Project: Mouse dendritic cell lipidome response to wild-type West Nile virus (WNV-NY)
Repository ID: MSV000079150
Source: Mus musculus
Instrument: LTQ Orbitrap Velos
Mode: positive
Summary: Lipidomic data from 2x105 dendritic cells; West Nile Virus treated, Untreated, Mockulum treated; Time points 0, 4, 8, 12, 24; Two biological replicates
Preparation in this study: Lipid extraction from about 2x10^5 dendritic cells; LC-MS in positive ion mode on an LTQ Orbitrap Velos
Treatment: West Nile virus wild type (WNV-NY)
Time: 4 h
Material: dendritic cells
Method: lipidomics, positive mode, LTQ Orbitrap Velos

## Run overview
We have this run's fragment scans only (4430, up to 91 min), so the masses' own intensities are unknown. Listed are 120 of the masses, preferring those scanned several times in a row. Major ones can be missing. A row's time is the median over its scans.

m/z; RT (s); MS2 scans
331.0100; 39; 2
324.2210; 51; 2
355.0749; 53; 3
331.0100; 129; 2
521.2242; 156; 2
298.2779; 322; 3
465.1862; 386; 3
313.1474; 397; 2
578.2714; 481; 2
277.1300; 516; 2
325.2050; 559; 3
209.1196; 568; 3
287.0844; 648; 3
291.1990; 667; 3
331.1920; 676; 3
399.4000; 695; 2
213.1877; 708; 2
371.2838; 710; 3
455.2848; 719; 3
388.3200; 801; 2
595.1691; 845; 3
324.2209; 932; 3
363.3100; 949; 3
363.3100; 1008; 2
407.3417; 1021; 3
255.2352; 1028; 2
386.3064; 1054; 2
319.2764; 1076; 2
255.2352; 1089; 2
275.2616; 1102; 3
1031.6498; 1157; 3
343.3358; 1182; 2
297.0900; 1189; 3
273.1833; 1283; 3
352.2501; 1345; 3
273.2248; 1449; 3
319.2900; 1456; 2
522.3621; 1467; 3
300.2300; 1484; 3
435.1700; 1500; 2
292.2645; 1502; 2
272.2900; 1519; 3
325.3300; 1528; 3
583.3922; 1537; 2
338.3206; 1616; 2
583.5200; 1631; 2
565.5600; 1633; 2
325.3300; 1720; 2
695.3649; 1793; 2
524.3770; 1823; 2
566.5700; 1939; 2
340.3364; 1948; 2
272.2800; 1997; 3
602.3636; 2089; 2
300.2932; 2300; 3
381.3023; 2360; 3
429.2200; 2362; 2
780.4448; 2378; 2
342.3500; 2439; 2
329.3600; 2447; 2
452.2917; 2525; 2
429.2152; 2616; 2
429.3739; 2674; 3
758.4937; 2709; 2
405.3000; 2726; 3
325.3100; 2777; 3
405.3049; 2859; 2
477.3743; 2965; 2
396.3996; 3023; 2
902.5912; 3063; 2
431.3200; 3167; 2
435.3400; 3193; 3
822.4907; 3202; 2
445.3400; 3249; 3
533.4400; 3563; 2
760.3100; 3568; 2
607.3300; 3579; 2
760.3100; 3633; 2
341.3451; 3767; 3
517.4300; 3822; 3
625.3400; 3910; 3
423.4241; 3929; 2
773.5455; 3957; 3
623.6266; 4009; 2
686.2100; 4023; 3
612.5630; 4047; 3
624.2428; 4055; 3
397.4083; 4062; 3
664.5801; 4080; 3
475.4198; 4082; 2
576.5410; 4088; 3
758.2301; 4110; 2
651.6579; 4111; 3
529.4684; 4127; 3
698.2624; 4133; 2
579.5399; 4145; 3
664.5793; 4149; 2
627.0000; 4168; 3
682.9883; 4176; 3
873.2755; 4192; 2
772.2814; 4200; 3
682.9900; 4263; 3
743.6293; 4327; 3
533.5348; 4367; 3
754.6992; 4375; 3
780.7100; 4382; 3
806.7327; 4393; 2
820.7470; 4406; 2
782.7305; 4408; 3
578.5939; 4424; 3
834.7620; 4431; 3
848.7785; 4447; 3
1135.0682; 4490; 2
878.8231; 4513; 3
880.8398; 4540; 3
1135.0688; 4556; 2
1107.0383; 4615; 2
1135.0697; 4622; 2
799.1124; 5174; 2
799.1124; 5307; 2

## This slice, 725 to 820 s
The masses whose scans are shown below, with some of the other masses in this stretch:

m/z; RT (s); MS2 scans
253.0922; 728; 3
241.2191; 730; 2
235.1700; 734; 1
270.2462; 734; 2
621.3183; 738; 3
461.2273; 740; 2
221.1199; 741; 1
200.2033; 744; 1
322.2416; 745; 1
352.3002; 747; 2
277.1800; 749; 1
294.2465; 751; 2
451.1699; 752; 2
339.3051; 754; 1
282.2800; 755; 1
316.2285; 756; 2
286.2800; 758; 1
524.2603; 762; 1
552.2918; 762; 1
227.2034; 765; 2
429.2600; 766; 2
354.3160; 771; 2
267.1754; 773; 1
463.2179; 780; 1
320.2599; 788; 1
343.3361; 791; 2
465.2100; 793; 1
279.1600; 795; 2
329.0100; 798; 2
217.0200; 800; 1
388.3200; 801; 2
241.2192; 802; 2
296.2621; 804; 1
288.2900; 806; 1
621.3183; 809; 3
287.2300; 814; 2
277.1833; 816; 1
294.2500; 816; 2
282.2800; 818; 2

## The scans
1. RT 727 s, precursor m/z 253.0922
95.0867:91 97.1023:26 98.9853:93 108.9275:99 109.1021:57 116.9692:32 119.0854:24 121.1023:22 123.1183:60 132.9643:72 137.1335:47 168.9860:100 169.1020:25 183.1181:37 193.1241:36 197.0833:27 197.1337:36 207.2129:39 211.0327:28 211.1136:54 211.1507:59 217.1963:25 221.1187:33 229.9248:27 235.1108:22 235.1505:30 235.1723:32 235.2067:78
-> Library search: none. No formula scored well. Low-mass fragments fit 123.1183 C9H15+, 121.1023 C9H13+, 97.1023 C7H13+, 95.0867 C7H11+.

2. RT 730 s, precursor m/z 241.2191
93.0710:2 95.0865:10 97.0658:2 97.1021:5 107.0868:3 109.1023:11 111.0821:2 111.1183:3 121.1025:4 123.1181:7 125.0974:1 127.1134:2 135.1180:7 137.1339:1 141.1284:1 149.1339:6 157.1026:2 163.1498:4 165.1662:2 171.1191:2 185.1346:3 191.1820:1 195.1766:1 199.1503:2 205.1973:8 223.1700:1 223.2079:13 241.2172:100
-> Likely formula C15H28O2 ([M+H]+, ion C15H29O2+).

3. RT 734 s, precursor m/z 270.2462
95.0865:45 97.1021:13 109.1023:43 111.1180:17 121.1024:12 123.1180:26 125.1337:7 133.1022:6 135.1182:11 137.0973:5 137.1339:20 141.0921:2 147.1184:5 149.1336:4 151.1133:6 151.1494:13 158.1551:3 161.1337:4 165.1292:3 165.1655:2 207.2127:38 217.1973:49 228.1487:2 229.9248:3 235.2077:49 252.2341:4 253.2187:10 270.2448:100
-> The ion is C16H32NO2+.

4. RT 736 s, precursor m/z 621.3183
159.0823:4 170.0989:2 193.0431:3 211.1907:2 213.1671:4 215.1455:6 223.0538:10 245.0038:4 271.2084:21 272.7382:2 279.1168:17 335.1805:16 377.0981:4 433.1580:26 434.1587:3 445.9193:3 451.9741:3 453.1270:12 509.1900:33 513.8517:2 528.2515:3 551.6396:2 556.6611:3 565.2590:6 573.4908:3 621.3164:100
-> Likely formula C33H50O7P2 ([M+H]+, ion C33H51O7P2+).

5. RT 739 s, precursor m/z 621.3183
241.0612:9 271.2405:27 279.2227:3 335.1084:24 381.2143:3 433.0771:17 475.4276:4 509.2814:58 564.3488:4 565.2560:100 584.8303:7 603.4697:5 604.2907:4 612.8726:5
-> The ion is C33H51O7P2+. This scan alone may not settle the call.

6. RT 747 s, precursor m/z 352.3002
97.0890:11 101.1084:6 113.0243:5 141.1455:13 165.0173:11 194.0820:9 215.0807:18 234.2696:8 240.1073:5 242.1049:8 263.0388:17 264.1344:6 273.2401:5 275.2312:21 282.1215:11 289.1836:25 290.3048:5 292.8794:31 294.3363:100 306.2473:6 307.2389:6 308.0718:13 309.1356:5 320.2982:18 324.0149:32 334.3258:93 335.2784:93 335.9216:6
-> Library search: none. No formula scored well. Low-mass fragments fit 113.0243 C5H5O3+, 101.1084 C5H13N2+.

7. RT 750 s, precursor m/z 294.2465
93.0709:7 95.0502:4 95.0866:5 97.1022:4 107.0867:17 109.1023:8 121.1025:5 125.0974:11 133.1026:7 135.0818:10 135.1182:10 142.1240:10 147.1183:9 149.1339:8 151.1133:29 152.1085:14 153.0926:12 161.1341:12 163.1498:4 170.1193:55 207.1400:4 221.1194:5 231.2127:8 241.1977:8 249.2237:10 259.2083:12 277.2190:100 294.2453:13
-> The ion is C18H32NO2+. Likely class: Fatty Acyls.

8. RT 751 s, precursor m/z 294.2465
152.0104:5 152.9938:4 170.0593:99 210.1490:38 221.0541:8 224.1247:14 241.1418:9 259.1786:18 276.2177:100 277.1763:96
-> The ion is C18H32NO2+. This scan alone may not settle the call. Some main peaks are unassigned, so the spectrum may be mixed.

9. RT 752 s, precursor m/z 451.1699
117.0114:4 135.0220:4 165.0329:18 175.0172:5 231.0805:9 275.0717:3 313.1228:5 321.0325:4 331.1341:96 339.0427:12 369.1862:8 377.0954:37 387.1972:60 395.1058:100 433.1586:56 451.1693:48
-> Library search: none. Tentative formulas, best first: C19H33O8P2+ 0.20. Losses from the precursor: H2O to 433.1586, C4H8 to 395.1058.

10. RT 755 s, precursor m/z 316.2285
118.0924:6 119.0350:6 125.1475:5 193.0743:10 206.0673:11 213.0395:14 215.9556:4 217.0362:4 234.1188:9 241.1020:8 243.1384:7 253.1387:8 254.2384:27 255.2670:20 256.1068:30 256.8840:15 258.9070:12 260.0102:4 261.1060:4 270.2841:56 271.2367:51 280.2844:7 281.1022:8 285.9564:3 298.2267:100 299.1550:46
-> Tentative composition C18H31NNaO2+. This ion alone may not settle the call. Some main peaks are unassigned, so the spectrum may be mixed.

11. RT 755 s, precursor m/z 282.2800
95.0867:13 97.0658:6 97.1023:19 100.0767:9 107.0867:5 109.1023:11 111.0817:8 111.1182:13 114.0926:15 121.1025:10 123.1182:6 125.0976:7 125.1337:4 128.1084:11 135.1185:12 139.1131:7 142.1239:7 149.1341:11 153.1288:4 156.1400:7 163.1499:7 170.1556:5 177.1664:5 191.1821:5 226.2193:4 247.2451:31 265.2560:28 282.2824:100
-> Tentatively the lipid FA 18:1 amide (C18H35NO, [M+H]+).

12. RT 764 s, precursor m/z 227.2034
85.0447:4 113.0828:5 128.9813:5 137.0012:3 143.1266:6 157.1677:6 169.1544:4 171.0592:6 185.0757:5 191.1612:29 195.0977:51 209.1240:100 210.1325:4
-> Tentative composition C14H27O2+. This scan alone may not settle the call. Some main peaks are unassigned, so the spectrum may be mixed.

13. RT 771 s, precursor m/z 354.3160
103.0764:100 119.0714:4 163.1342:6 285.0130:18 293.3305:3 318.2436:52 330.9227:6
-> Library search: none. No formula scored well. Low-mass fragments fit 103.0764 C5H11O2+.

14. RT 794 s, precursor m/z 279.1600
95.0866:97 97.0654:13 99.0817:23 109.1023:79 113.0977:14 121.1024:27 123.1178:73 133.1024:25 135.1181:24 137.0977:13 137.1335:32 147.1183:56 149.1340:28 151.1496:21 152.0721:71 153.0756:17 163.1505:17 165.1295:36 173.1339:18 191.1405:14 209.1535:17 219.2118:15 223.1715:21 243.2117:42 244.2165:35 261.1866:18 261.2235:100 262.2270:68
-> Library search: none. No formula scored well. Low-mass fragments fit 165.1295 C11H17O+, 147.1183 C11H15+, 123.1178 C9H15+, 109.1023 C8H13+, 95.0866 C7H11+.

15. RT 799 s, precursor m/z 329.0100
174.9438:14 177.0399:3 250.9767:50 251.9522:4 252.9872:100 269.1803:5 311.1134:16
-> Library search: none. Tentative formulas, best first: C11H9N2O8S+ 0.30.

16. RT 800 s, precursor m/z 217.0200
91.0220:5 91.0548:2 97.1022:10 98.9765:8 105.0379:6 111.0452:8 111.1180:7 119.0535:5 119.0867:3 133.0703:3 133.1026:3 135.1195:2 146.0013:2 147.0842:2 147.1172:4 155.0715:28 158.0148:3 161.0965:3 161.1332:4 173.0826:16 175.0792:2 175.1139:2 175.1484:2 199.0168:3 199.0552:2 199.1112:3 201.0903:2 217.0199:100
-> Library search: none. No formula scored well.

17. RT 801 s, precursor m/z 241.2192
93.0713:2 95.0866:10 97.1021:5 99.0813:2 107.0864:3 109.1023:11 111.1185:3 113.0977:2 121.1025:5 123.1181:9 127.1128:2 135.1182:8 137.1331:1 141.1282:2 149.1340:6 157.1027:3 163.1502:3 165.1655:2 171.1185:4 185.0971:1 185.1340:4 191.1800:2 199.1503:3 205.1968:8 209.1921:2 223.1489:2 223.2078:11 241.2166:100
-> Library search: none. Tentative formulas, best first: C15H29O2+ 0.82. Losses from the precursor: H2O to 223.2078, CH4O to 209.1921, 2 H2O to 205.1968. Low-mass fragments fit 123.1181 C9H15+, 113.0977 C7H13O+, 111.1185 C8H15+, 109.1023 C8H13+, 95.0866 C7H11+.

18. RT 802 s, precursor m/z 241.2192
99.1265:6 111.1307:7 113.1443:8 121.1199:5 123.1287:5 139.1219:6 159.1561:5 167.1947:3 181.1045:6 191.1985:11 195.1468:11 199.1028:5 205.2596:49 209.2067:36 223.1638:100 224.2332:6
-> Tentative composition C15H29O2+. This scan alone may not settle the call. Some main peaks are unassigned, so the spectrum may be mixed.

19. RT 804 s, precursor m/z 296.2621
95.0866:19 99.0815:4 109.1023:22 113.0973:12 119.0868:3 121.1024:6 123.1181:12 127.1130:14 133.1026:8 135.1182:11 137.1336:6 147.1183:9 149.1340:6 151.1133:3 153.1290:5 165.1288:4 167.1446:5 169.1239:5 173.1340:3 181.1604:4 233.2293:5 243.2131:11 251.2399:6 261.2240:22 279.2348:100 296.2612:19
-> The ion is C18H34NO2+.

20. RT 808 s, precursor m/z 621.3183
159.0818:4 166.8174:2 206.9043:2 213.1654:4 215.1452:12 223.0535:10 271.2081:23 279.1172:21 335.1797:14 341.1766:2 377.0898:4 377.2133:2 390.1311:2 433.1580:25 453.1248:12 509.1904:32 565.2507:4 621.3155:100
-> Likely formula C33H50O7P2 ([M+H]+, ion C33H51O7P2+). Likely class: Benzene and substituted derivatives.

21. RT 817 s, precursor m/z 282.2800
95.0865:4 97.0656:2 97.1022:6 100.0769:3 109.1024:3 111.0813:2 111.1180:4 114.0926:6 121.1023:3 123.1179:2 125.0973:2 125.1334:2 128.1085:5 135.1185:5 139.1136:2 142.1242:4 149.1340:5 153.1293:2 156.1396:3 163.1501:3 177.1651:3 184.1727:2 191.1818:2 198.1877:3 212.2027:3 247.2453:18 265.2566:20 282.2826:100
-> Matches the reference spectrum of FA 18:1 amide: C18H35NO, ion [M+H]+.

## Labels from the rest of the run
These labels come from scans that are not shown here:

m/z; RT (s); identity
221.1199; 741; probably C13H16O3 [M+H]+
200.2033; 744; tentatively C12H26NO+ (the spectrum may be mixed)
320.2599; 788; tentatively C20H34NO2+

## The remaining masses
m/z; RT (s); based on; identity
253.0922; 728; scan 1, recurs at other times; unlabelled (perhaps background, or a peak's tail)
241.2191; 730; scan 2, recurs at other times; probably C15H28O2 [M+H]+ (perhaps background, or a peak's tail)
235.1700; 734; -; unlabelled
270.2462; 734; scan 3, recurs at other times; C16H32NO2+ (perhaps background, or a peak's tail)
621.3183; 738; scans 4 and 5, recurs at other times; probably C33H50O7P2 [M+H]+ (perhaps background, or a peak's tail)
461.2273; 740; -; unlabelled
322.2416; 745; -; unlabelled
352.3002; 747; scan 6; unlabelled
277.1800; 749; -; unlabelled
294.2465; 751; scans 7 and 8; C18H32NO2+
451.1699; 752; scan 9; unlabelled
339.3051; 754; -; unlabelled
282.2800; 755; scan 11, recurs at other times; tentatively FA 18:1 amide, C18H35NO [M+H]+, usually a lab contaminant (perhaps background, or a peak's tail)
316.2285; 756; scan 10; tentatively C18H31NNaO2+ (the spectrum may be mixed)
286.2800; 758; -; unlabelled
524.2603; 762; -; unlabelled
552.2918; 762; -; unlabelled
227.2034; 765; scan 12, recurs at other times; tentatively C14H27O2+ (the spectrum may be mixed) (perhaps background, or a peak's tail)
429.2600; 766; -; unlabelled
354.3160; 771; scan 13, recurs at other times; unlabelled (perhaps background, or a peak's tail)
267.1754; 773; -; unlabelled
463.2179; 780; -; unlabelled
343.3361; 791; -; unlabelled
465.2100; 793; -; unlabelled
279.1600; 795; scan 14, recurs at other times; unlabelled (perhaps background, or a peak's tail)
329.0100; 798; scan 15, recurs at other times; unlabelled (perhaps background, or a peak's tail)
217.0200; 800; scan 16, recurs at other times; unlabelled (perhaps background, or a peak's tail)
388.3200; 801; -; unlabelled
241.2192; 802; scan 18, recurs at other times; tentatively C15H29O2+ (the spectrum may be mixed) (perhaps background, or a peak's tail)
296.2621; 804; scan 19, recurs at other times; C18H34NO2+ (perhaps background, or a peak's tail)
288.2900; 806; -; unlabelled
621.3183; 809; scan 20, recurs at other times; probably C33H50O7P2 [M+H]+ (perhaps background, or a peak's tail)
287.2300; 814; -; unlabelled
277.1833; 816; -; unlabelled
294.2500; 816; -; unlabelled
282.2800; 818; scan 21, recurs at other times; putatively FA 18:1 amide, C18H35NO [M+H]+, usually a lab contaminant (perhaps background, or a peak's tail)